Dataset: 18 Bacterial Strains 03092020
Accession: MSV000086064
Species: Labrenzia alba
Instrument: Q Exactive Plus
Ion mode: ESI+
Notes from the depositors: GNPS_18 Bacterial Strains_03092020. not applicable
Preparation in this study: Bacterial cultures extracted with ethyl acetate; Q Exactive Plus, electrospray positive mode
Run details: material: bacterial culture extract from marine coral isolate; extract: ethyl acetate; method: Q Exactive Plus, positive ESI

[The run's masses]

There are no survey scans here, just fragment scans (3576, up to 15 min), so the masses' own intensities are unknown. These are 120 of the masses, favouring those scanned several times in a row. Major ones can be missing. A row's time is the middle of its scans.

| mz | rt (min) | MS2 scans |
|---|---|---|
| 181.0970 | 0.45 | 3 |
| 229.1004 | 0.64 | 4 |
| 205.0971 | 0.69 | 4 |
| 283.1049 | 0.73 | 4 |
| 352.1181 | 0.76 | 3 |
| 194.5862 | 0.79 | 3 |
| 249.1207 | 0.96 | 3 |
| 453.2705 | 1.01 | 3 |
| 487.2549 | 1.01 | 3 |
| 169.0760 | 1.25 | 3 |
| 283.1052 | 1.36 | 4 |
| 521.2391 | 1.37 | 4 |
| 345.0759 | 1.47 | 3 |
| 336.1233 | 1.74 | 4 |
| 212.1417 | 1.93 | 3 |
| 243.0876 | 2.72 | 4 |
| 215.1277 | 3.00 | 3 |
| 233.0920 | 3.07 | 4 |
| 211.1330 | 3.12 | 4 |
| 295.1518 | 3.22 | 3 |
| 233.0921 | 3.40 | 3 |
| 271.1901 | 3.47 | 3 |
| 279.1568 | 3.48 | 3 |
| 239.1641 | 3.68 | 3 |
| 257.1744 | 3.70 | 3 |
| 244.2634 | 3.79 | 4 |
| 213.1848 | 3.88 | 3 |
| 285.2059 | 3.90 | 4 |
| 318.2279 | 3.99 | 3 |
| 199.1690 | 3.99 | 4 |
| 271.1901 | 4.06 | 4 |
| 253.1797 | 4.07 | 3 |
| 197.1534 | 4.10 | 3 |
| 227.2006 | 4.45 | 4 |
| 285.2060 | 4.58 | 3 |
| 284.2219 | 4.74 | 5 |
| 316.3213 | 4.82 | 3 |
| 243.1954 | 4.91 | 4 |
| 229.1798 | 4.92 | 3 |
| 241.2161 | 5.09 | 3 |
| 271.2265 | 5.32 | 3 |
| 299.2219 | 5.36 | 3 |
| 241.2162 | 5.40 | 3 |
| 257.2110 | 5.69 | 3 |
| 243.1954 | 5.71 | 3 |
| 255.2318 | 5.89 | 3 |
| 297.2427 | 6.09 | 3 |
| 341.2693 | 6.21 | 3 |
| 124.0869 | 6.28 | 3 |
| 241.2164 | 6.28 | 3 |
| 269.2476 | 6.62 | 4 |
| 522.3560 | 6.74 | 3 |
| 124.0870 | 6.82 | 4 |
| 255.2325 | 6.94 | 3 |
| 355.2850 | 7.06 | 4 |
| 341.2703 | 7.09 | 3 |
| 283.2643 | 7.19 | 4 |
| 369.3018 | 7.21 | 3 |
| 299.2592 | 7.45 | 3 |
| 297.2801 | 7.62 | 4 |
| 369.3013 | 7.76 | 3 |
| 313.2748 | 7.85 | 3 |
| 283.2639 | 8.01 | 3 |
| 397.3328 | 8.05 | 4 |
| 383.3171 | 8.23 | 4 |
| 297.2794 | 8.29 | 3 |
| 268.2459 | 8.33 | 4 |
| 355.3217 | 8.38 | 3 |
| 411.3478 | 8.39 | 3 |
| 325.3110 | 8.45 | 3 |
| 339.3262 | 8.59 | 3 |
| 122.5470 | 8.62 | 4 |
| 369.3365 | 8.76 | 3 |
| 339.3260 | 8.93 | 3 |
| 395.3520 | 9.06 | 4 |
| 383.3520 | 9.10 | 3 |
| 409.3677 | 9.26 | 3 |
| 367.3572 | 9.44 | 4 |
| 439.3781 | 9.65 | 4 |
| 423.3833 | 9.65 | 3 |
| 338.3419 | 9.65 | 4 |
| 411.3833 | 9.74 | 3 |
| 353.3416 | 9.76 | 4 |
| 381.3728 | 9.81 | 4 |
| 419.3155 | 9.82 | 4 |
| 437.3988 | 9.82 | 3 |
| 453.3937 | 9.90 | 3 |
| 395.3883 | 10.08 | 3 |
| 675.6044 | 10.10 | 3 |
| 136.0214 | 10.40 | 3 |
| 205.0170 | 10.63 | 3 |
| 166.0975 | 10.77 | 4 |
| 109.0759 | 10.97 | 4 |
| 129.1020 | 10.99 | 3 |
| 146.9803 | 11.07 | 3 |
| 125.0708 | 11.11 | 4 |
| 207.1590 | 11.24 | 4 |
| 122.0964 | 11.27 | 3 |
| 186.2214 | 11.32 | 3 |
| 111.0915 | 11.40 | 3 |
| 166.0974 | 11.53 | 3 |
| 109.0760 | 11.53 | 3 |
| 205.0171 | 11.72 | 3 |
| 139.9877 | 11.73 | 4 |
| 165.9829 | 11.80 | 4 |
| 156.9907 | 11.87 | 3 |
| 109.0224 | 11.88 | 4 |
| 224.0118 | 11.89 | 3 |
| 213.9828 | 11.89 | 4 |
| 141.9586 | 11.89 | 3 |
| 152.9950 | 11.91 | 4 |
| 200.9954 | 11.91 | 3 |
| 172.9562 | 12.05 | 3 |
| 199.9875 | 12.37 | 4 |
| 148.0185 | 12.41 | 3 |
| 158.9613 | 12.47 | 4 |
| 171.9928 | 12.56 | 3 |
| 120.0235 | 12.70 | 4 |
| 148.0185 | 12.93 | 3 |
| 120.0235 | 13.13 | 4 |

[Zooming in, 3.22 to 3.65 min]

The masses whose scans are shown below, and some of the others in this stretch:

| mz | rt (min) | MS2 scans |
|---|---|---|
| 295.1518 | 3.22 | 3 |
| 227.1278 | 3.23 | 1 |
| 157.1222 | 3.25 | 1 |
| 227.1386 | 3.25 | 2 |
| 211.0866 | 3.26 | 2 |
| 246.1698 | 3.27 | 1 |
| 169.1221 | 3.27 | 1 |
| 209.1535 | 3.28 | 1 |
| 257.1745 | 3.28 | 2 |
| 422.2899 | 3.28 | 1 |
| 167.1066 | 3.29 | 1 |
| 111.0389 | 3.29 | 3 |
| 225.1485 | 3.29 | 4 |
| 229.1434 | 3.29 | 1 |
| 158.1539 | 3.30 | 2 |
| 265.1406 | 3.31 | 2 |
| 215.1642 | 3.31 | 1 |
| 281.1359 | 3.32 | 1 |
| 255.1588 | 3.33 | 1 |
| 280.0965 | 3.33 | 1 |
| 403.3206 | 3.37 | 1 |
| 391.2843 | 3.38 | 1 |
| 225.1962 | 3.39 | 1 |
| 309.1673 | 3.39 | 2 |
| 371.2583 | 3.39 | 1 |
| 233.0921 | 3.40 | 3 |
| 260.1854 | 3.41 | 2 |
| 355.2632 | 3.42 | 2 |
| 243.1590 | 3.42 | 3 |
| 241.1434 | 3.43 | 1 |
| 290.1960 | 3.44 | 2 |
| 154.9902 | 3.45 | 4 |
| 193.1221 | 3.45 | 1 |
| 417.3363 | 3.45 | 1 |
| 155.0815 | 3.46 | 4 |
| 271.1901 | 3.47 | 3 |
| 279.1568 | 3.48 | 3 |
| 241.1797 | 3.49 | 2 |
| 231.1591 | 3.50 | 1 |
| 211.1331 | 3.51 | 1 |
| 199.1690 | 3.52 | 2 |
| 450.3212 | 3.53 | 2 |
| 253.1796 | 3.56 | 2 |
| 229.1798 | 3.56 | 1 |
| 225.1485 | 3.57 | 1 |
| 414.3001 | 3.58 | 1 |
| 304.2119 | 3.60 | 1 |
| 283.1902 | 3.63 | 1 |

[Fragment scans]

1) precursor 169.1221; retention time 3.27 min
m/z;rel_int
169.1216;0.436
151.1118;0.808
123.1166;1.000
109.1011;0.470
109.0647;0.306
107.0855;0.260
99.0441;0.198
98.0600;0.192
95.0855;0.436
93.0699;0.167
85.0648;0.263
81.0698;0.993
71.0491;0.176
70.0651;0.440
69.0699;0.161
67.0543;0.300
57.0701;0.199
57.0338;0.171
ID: Mass differences fit H2O to 151.1118, CH2O2 to 123.1166, C2H4O2 to 109.1011. Low-mass fragments fit 151.1118 C10H15O+, 123.1166 C9H15+, 109.1011 C8H13+, 109.0647 C7H9O+, 107.0855 C8H11+, 99.0441 C5H7O2+, 98.0600 C5H8NO+, 95.0855 C7H11+, 93.0699 C7H9+, 85.0648 C5H9O+, 81.0698 C6H9+, 71.0491 C4H7O+, 69.0699 C5H9+, 67.0543 C5H7+, 57.0701 C4H9+, 57.0338 C3H5O+. No formula scored well. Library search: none.

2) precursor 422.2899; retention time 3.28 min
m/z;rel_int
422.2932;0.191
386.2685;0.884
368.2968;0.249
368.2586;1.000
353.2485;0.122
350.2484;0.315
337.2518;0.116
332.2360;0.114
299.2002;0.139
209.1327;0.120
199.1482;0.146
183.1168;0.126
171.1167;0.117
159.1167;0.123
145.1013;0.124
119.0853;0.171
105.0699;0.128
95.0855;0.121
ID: Level 3: related to the [M+H]+ ion of glycocholic acid, CC(CCC(O)=NCC(=O)O)C1CCC2C3C(O)CC4CC(O)CCC4(C)C3CC(O)C12C, with -C2H4O (-44.0262 Da). Likely C24H39NO5, observed as [M+H]+. The scaffold is a hypothesis.
Peaks: 422.2932: C24H40NO5+ (precursor); 386.2685: C24H36NO3+; 368.2586: C24H34NO2+; 209.1327: C16H17+; 199.1482: C15H19+; 183.1168: C14H15+; 171.1167: C13H15+; 159.1167: C12H15+; 145.1013: C11H13+; 119.0853: C9H11+; 105.0699: C8H9+; 95.0855: C7H11+

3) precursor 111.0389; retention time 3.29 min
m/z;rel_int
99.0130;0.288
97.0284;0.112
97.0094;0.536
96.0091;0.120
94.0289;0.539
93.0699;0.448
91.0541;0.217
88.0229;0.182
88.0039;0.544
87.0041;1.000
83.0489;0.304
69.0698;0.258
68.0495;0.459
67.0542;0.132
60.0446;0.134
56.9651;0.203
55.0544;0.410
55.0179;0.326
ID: Low-mass fragments fit 60.0446 C2H6NO+. No formula scored well. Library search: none.

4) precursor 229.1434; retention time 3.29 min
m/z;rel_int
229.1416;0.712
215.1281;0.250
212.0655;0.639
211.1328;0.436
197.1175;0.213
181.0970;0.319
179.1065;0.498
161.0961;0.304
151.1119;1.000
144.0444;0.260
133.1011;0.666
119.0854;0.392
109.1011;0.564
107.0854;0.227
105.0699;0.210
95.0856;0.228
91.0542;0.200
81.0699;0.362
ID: Mass differences fit H2O to 211.1328, CH4O to 197.1175. Low-mass fragments fit 151.1119 C10H15O+, 109.1011 C8H13+, 107.0854 C8H11+, 95.0856 C7H11+, 81.0699 C6H9+. No formula scored well. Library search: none.

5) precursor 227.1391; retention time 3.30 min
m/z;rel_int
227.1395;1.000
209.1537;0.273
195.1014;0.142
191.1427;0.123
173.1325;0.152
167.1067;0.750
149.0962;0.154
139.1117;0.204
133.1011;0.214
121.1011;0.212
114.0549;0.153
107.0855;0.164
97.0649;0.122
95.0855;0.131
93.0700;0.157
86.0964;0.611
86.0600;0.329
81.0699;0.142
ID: [M+H]+ of C11H18N2O3; a weak lead is cyclo(L-Leu-L-4-Hyp), CC(C)CC1NC(=O)C2CC(O)CN2C1=O or something close to it. Class: Carboxylic acids and derivatives.
Peaks: 227.1395: C11H19N2O3+ (precursor); 167.1067: C10H15O2+; 149.0962: C10H13O+; 139.1117: C9H15O+; 133.1011: C10H13+; 121.1011: C9H13+; 114.0549: C5H8NO2+; 107.0855: C8H11+; 97.0649: C6H9O+; 95.0855: C7H11+; 93.0700: C7H9+; 86.0964: C5H12N+; 86.0600: C4H8NO+; 81.0699: C6H9+

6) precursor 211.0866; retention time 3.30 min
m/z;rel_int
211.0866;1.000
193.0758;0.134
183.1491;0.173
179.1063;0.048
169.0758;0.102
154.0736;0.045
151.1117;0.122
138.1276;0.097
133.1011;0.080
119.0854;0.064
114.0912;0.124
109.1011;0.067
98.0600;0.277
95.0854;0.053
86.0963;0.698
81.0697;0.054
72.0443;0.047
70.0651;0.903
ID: Ion C13H11N2O+, likely [M+H]+ of C13H10N2O; structure open.

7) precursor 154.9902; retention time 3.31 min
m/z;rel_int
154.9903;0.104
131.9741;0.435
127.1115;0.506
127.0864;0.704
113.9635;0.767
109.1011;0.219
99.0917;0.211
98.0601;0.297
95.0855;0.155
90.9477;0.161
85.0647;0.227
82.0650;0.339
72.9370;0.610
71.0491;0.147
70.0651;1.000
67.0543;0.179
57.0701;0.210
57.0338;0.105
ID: Reads as iron adduct ion (FeC4H7N2O+).

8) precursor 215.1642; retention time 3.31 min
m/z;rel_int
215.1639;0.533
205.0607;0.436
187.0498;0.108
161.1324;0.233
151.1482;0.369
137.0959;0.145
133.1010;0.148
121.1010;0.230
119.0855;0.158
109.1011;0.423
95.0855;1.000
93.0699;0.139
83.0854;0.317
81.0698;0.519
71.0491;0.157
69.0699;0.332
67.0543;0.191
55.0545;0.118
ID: Ion C12H23O3+, likely [M+H]+ of C12H22O3; structure open.
Peaks: 215.1639: C12H23O3+ (precursor); 161.1324: C12H17+; 151.1482: C11H19+; 137.0959: C9H13O+; 133.1010: C10H13+; 121.1010: C9H13+; 119.0855: C9H11+; 109.1011: C8H13+; 95.0855: C7H11+; 93.0699: C7H9+; 83.0854: C6H11+; 81.0698: C6H9+; 71.0491: C4H7O+; 69.0699: C5H9+; 67.0543: C5H7+; 55.0545: C4H7+

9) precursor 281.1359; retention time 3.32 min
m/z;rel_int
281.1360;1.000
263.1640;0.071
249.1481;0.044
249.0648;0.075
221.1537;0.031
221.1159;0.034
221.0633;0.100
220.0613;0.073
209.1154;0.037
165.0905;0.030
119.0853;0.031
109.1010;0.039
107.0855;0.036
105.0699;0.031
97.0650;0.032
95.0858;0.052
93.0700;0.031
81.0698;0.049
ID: Tentative composition C13H22NaO5+. This ion alone may not settle the call.
Peaks: 281.1360: C13H22NaO5+ (precursor); 209.1154: C10H18NaO3+; 165.0905: C10H13O2+; 119.0853: C9H11+; 109.1010: C8H13+; 107.0855: C8H11+; 105.0699: C8H9+; 97.0650: C6H9O+; 95.0858: C7H11+; 93.0700: C7H9+; 81.0698: C6H9+

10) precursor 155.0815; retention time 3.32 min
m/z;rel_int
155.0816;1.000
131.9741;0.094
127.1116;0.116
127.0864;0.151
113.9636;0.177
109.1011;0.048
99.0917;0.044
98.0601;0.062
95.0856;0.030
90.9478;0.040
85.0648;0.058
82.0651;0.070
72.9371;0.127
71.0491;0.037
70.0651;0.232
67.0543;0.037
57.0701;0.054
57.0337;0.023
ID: Likely Cyclo-prolylglycine, O=C1NCC(=O)N2CCCC12 or a close isomer (C7H10N2O2, [M+H]+). Class: Carboxylic acids and derivatives.
Peaks: 155.0816: C7H11N2O2+ (precursor); 127.0864: C6H11N2O+; 99.0917: C5H11N2+; 98.0601: C5H8NO+; 85.0648: C5H9O+; 82.0651: C5H8N+; 71.0491: C4H7O+; 70.0651: C4H8N+; 67.0543: C5H7+; 57.0701: C4H9+; 57.0337: C3H5O+

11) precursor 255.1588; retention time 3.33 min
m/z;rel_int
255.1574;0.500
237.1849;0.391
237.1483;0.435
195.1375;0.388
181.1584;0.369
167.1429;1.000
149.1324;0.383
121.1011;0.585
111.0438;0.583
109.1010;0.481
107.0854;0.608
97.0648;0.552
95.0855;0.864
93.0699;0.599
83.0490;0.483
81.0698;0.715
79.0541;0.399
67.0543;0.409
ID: Ion formula C14H23O4+; adduct and structure open.
Peaks: 255.1574: C14H23O4+ (precursor); 237.1483: C14H21O3+; 195.1375: C12H19O2+; 181.1584: C12H21O+; 167.1429: C11H19O+; 149.1324: C11H17+; 121.1011: C9H13+; 111.0438: C6H7O2+; 109.1010: C8H13+; 107.0854: C8H11+; 97.0648: C6H9O+; 95.0855: C7H11+; 93.0699: C7H9+; 83.0490: C5H7O+; 81.0698: C6H9+; 79.0541: C6H7+; 67.0543: C5H7+

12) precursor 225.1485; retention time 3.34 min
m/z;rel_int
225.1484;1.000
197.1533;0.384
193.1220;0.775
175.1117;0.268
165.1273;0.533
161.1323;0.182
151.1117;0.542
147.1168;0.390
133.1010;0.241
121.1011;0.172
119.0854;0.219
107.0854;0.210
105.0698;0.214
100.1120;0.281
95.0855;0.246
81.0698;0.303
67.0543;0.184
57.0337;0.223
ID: Ion formula C13H21O3+; adduct and structure open.
Candidates for C13H20O3 [M+H]+, with the chance of each: Methyl jasmonate, CCC=CCC1C(=O)CCC1CC(=O)OC (0.19); not listed (0.81)
Peaks: 225.1484: C13H21O3+ (precursor); 197.1533: C12H21O2+; 193.1220: C12H17O2+; 175.1117: C12H15O+; 165.1273: C11H17O+; 161.1323: C12H17+; 151.1117: C10H15O+; 147.1168: C11H15+; 133.1010: C10H13+; 121.1011: C9H13+; 119.0854: C9H11+; 107.0854: C8H11+; 105.0698: C8H9+; 95.0855: C7H11+; 81.0698: C6H9+; 67.0543: C5H7+; 57.0337: C3H5O+

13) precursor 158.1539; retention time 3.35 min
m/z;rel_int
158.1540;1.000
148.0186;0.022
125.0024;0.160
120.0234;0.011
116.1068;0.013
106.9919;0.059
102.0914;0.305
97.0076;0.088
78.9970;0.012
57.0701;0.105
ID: Ion C9H20NO+, likely [M+H]+ of C9H19NO; structure open.
Peaks: 158.1540: C9H20NO+ (precursor); 116.1068: C6H14NO+; 102.0914: C5H12NO+; 57.0701: C4H9+

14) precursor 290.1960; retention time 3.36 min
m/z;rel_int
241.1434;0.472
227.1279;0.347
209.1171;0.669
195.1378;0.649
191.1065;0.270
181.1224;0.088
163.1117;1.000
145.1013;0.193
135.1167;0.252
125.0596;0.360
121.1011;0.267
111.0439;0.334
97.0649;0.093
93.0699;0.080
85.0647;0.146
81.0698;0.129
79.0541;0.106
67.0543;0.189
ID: Ion C14H28NO5+, likely [M+NH4]+ of C14H24O5; structure open.
Candidates for C14H24O5 [M+NH4]+, with the chance of each: dimethyl 6-oxododecanedioate, COC(=O)CCCCCC(=O)CCCCC(=O)OC (0.10); not listed (0.90)
Peaks: 241.1434: C13H21O4+; 227.1279: C12H19O4+; 209.1171: C12H17O3+; 195.1378: C12H19O2+; 191.1065: C12H15O2+; 181.1224: C11H17O2+; 163.1117: C11H15O+; 145.1013: C11H13+; 135.1167: C10H15+; 125.0596: C7H9O2+; 121.1011: C9H13+; 111.0439: C6H7O2+; 97.0649: C6H9O+; 93.0699: C7H9+; 85.0647: C5H9O+; 81.0698: C6H9+; 79.0541: C6H7+; 67.0543: C5H7+

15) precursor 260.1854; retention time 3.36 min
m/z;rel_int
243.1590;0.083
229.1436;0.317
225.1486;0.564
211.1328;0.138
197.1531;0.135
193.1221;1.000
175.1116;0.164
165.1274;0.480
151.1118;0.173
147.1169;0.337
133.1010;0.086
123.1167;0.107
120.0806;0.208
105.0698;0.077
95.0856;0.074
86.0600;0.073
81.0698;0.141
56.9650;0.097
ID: Ion formula C13H26NO4+; adduct and structure open.
Peaks: 243.1590: C13H23O4+; 229.1436: C12H21O4+; 225.1486: C13H21O3+; 211.1328: C12H19O3+; 197.1531: C12H21O2+; 193.1221: C12H17O2+; 175.1116: C12H15O+; 165.1274: C11H17O+; 151.1118: C10H15O+; 147.1169: C11H15+; 133.1010: C10H13+; 123.1167: C9H15+; 105.0698: C8H9+; 95.0856: C7H11+; 81.0698: C6H9+

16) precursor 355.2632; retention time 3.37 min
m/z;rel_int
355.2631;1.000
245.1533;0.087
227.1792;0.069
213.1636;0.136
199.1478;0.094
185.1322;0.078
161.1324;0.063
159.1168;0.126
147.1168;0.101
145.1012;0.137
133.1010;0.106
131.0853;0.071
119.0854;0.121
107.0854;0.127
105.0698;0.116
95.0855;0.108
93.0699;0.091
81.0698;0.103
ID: Ion formula C24H35O2+; adduct and structure open. Class: Steroids and steroid derivatives. May be an in-source fragment.
Peaks: 355.2631: C24H35O2+ (precursor); 245.1533: C16H21O2+; 227.1792: C17H23+; 213.1636: C16H21+; 199.1478: C15H19+; 185.1322: C14H17+; 161.1324: C12H17+; 159.1168: C12H15+; 147.1168: C11H15+; 145.1012: C11H13+; 133.1010: C10H13+; 131.0853: C10H11+; 119.0854: C9H11+; 107.0854: C8H11+; 105.0698: C8H9+; 95.0855: C7H11+; 93.0699: C7H9+; 81.0698: C6H9+

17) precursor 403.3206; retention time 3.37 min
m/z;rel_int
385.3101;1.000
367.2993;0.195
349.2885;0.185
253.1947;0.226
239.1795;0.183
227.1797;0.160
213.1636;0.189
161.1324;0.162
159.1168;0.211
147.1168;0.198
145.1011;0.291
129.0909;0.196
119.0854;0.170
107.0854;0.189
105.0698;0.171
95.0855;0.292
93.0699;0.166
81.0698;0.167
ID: Ion formula C26H43O3+; adduct and structure open. Class: Steroids and steroid derivatives.
Peaks: 385.3101: C26H41O2+; 367.2993: C26H39O+; 349.2885: C26H37+; 227.1797: C17H23+; 213.1636: C16H21+; 161.1324: C12H17+; 159.1168: C12H15+; 147.1168: C11H15+; 145.1011: C11H13+; 129.0909: C7H13O2+; 119.0854: C9H11+; 107.0854: C8H11+; 105.0698: C8H9+; 95.0855: C7H11+; 93.0699: C7H9+; 81.0698: C6H9+

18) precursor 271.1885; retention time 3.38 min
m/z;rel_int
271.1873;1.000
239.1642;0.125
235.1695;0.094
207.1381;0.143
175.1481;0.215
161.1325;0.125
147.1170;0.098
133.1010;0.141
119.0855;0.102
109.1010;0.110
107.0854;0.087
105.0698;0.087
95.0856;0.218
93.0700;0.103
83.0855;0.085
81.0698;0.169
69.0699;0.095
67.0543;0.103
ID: Low-mass fragments fit 109.1010 C8H13+, 107.0854 C8H11+, 95.0856 C7H11+, 83.0855 C6H11+, 81.0698 C6H9+, 69.0699 C5H9+, 67.0543 C5H7+. No formula scored well. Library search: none.

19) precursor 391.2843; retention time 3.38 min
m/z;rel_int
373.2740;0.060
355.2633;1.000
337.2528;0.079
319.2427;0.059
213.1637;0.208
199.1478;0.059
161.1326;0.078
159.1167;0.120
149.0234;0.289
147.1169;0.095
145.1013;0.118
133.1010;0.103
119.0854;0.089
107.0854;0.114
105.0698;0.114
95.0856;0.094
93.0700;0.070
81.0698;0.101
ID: cholic acid, C24H40O5, [M+H-H2O]+, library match (level 2). SMILES CC(CCC(=O)O)C1CCC2C3C(O)CC4CC(O)CCC4(C)C3CC(O)C12C. Compound class: Steroids and steroid derivatives.
Peaks: 373.2740: C24H37O3+; 355.2633: C24H35O2+; 337.2528: C24H33O+; 319.2427: C24H31+; 213.1637: C16H21+; 199.1478: C15H19+; 161.1326: C12H17+; 159.1167: C12H15+; 149.0234: C8H5O3+; 147.1169: C11H15+; 145.1013: C11H13+; 133.1010: C10H13+; 119.0854: C9H11+; 107.0854: C8H11+; 105.0698: C8H9+; 95.0856: C7H11+; 93.0700: C7H9+; 81.0698: C6H9+

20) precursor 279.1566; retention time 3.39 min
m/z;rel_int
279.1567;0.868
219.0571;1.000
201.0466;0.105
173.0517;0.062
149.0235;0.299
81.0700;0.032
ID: Tentative composition C14H24NaO4+. A better scan would help confirm this.

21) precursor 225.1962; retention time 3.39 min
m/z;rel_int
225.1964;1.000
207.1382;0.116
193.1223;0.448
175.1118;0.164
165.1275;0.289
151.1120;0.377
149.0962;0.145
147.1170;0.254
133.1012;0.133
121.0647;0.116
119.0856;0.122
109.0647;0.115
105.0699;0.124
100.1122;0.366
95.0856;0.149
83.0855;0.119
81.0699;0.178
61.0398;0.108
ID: Tentative composition C13H25N2O+. This ion alone may not settle the call.
Peaks: 225.1964: C13H25N2O+ (precursor); 165.1275: C11H17O+; 151.1120: C10H15O+; 147.1170: C11H15+; 133.1012: C10H13+; 121.0647: C8H9O+; 119.0856: C9H11+; 109.0647: C7H9O+; 105.0699: C8H9+; 100.1122: C6H14N+; 95.0856: C7H11+; 83.0855: C6H11+; 81.0699: C6H9+

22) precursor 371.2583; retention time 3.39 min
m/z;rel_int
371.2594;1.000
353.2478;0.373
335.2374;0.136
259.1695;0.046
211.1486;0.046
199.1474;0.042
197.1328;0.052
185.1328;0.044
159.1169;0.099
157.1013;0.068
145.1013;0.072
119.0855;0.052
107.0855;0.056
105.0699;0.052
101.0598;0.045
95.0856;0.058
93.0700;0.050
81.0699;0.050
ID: Ion formula C24H35O3+; adduct and structure open. Class: Steroids and steroid derivatives.
Peaks: 371.2594: C24H35O3+ (precursor); 353.2478: C24H33O2+; 335.2374: C24H31O+; 259.1695: C17H23O2+; 211.1486: C16H19+; 199.1474: C15H19+; 197.1328: C15H17+; 185.1328: C14H17+; 159.1169: C12H15+; 157.1013: C12H13+; 145.1013: C11H13+; 119.0855: C9H11+; 107.0855: C8H11+; 105.0699: C8H9+; 101.0598: C5H9O2+; 95.0856: C7H11+; 93.0700: C7H9+; 81.0699: C6H9+

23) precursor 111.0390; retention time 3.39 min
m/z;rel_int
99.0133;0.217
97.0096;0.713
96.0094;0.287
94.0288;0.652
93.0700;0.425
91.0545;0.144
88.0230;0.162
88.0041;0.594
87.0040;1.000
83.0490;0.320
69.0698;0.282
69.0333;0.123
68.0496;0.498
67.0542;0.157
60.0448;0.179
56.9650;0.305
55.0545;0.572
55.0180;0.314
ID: Low-mass fragments fit 60.0448 C2H6NO+. No formula scored well. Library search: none.

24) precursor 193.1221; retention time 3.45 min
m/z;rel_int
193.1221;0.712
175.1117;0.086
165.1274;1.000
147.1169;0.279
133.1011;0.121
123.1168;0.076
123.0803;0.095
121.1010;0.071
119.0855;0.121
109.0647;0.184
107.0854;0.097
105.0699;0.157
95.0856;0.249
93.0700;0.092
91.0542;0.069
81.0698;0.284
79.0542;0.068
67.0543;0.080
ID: Ion formula C12H17O2+; adduct and structure open.
Peaks: 193.1221: C12H17O2+ (precursor); 175.1117: C12H15O+; 165.1274: C11H17O+; 147.1169: C11H15+; 133.1011: C10H13+; 123.1168: C9H15+; 123.0803: C8H11O+; 121.1010: C9H13+; 119.0855: C9H11+; 109.0647: C7H9O+; 107.0854: C8H11+; 105.0699: C8H9+; 95.0856: C7H11+; 93.0700: C7H9+; 91.0542: C7H7+; 81.0698: C6H9+; 79.0542: C6H7+; 67.0543: C5H7+

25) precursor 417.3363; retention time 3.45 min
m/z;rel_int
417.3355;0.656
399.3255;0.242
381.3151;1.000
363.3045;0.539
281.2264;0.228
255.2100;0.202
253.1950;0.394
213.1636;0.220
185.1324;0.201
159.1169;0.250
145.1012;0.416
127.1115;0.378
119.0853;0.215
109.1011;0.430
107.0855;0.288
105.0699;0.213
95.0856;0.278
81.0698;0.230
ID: Ion formula C27H45O3+; adduct and structure open. Class: Steroids and steroid derivatives.
Peaks: 417.3355: C27H45O3+ (precursor); 399.3255: C27H43O2+; 381.3151: C27H41O+; 363.3045: C27H39+; 255.2100: C19H27+; 213.1636: C16H21+; 185.1324: C14H17+; 159.1169: C12H15+; 145.1012: C11H13+; 127.1115: C8H15O+; 119.0853: C9H11+; 109.1011: C8H13+; 107.0855: C8H11+; 105.0699: C8H9+; 95.0856: C7H11+; 81.0698: C6H9+

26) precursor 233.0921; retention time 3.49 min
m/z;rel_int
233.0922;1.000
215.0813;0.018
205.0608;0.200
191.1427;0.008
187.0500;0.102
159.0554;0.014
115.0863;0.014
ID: C12H12N2O3, seen as [M+H]+; assigned to nalidixic acid, CCn1cc(C(=O)O)c(=O)c2ccc(C)nc21. Class: Diazanaphthalenes.
Candidates for C12H12N2O3 [M+H]+, with the chance of each: nalidixic acid, CCn1cc(C(=O)O)c(=O)c2ccc(C)nc21 (0.93); not listed (0.07)
Peaks: 233.0922: C12H13N2O3+ (precursor); 215.0813: C12H11N2O2+; 205.0608: C10H9N2O3+; 187.0500: C10H7N2O2+; 159.0554: C9H7N2O+

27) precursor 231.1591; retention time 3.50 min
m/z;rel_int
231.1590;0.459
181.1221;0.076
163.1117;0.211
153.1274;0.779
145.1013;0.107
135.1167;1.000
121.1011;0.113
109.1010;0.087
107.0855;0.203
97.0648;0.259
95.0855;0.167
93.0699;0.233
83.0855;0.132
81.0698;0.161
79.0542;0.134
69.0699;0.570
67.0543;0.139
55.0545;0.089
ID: [M+H]+ of C12H22O4; a weak lead is 11-methoxy-11-oxoundecanoic acid, COC(=O)CCCCCCCCCC(=O)O or something close to it.
Candidates for C12H22O4 [M+H]+, with the chance of each: 11-methoxy-11-oxoundecanoic acid, COC(=O)CCCCCCCCCC(=O)O (0.11); Dodecanedioic acid, O=C(O)CCCCCCCCCCC(=O)O (0.11); not listed (0.78)
Peaks: 231.1590: C12H23O4+ (precursor); 181.1221: C11H17O2+; 163.1117: C11H15O+; 153.1274: C10H17O+; 145.1013: C11H13+; 135.1167: C10H15+; 121.1011: C9H13+; 109.1010: C8H13+; 107.0855: C8H11+; 97.0648: C6H9O+; 95.0855: C7H11+; 93.0699: C7H9+; 83.0855: C6H11+; 81.0698: C6H9+; 79.0542: C6H7+; 69.0699: C5H9+; 67.0543: C5H7+; 55.0545: C4H7+

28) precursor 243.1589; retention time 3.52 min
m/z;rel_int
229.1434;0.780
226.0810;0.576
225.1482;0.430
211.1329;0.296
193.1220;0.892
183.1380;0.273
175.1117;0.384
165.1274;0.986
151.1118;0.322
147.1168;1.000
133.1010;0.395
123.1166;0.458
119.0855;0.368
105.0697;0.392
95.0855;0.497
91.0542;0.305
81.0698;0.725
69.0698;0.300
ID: Ion formula C13H23O4+; adduct and structure open.
Peaks: 229.1434: C12H21O4+; 225.1482: C13H21O3+; 211.1329: C12H19O3+; 193.1220: C12H17O2+; 183.1380: C11H19O2+; 175.1117: C12H15O+; 165.1274: C11H17O+; 151.1118: C10H15O+; 147.1168: C11H15+; 133.1010: C10H13+; 123.1166: C9H15+; 119.0855: C9H11+; 105.0697: C8H9+; 95.0855: C7H11+; 91.0542: C7H7+; 81.0698: C6H9+; 69.0698: C5H9+

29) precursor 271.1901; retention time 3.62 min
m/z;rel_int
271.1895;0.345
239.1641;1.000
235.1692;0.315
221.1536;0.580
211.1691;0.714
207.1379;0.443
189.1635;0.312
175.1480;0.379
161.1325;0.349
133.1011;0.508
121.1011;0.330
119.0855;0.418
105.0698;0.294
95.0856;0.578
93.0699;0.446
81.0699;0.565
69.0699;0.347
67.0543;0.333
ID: Ion C15H27O4+, likely [M+H]+ of C15H26O4; structure open.
Peaks: 271.1895: C15H27O4+ (precursor); 239.1641: C14H23O3+; 235.1692: C15H23O2+; 221.1536: C14H21O2+; 211.1691: C13H23O2+; 207.1379: C13H19O2+; 189.1635: C14H21+; 175.1480: C13H19+; 161.1325: C12H17+; 133.1011: C10H13+; 121.1011: C9H13+; 119.0855: C9H11+; 105.0698: C8H9+; 95.0856: C7H11+; 93.0699: C7H9+; 81.0699: C6H9+; 69.0699: C5H9+; 67.0543: C5H7+

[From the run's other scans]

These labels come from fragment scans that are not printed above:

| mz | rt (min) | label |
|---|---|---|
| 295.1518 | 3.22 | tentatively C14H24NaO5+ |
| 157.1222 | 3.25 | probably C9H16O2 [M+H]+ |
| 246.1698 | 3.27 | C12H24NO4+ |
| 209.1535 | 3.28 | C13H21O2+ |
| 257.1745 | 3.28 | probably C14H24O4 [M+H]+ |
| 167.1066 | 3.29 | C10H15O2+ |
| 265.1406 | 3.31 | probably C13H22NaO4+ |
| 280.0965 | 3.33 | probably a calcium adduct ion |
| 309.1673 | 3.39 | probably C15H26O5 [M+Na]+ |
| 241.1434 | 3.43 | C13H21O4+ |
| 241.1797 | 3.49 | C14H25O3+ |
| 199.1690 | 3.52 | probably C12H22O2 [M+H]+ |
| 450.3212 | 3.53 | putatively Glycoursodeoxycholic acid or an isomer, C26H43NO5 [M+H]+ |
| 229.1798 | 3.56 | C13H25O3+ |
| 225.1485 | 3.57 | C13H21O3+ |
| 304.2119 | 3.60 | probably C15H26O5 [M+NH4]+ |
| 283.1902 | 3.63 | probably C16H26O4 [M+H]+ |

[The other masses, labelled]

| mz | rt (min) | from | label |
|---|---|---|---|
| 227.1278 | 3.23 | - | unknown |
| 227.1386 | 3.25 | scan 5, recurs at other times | tentatively cyclo(L-Leu-L-4-Hyp) or an isomer, C11H18N2O3 [M+H]+ (perhaps background, or a peak's tail) |
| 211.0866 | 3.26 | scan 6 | probably C13H10N2O [M+H]+ |
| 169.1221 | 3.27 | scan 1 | unknown |
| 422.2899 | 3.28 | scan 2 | probably C24H39NO5 [M+H]+ |
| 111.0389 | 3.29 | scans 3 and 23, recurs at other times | unknown (perhaps background, or a peak's tail) |
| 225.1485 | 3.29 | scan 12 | C13H21O3+ |
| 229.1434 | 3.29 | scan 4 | unknown |
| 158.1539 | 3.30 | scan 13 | probably C9H19NO [M+H]+ |
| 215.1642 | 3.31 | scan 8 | probably C12H22O3 [M+H]+ |
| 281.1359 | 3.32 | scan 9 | tentatively C13H22NaO5+ |
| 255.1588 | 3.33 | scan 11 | C14H23O4+ |
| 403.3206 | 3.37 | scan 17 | C26H43O3+ |
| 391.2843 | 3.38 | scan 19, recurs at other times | putatively cholic acid, C24H40O5 [M+H-H2O]+ (perhaps background, or a peak's tail) |
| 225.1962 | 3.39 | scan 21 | tentatively C13H25N2O+ |
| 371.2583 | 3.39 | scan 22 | C24H35O3+ |
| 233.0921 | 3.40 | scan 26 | nalidixic acid, C12H12N2O3 [M+H]+ |
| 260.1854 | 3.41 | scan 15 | C13H26NO4+ |
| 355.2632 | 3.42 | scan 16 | C24H35O2+ |
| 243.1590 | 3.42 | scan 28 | C13H23O4+ |
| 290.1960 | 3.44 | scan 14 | probably C14H24O5 [M+NH4]+ |
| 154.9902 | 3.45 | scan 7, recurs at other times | probably an iron adduct ion (perhaps background, or a peak's tail) |
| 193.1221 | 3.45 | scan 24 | C12H17O2+ |
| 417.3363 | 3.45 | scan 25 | C27H45O3+ |
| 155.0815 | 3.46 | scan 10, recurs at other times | likely Cyclo-prolylglycine or an isomer, C7H10N2O2 [M+H]+ (perhaps background, or a peak's tail) |
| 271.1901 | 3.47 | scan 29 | probably C15H26O4 [M+H]+ |
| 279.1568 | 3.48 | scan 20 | tentatively C14H24NaO4+ |
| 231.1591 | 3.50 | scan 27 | tentatively 11-methoxy-11-oxoundecanoic acid or an isomer, C12H22O4 [M+H]+ |
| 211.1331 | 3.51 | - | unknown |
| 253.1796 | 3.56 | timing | probably [M+H-H2O]+ of the molecule that gives 271.1901 (C15H26O4) |
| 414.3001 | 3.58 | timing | probably [M+H-2H2O]+ of the molecule that gives 450.3212 (putatively Glycoursodeoxycholic acid or an isomer) |

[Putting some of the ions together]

- At 3.47 min, 2 masses probably come from one molecule, C15H26O4: 271.1901 [M+H]+ and 253.1796 [M+H-H2O]+.
- At 3.53 min, 2 masses probably come from one molecule, putatively Glycoursodeoxycholic acid or an isomer (C26H43NO5): 450.3212 [M+H]+ and 414.3001 [M+H-2H2O]+.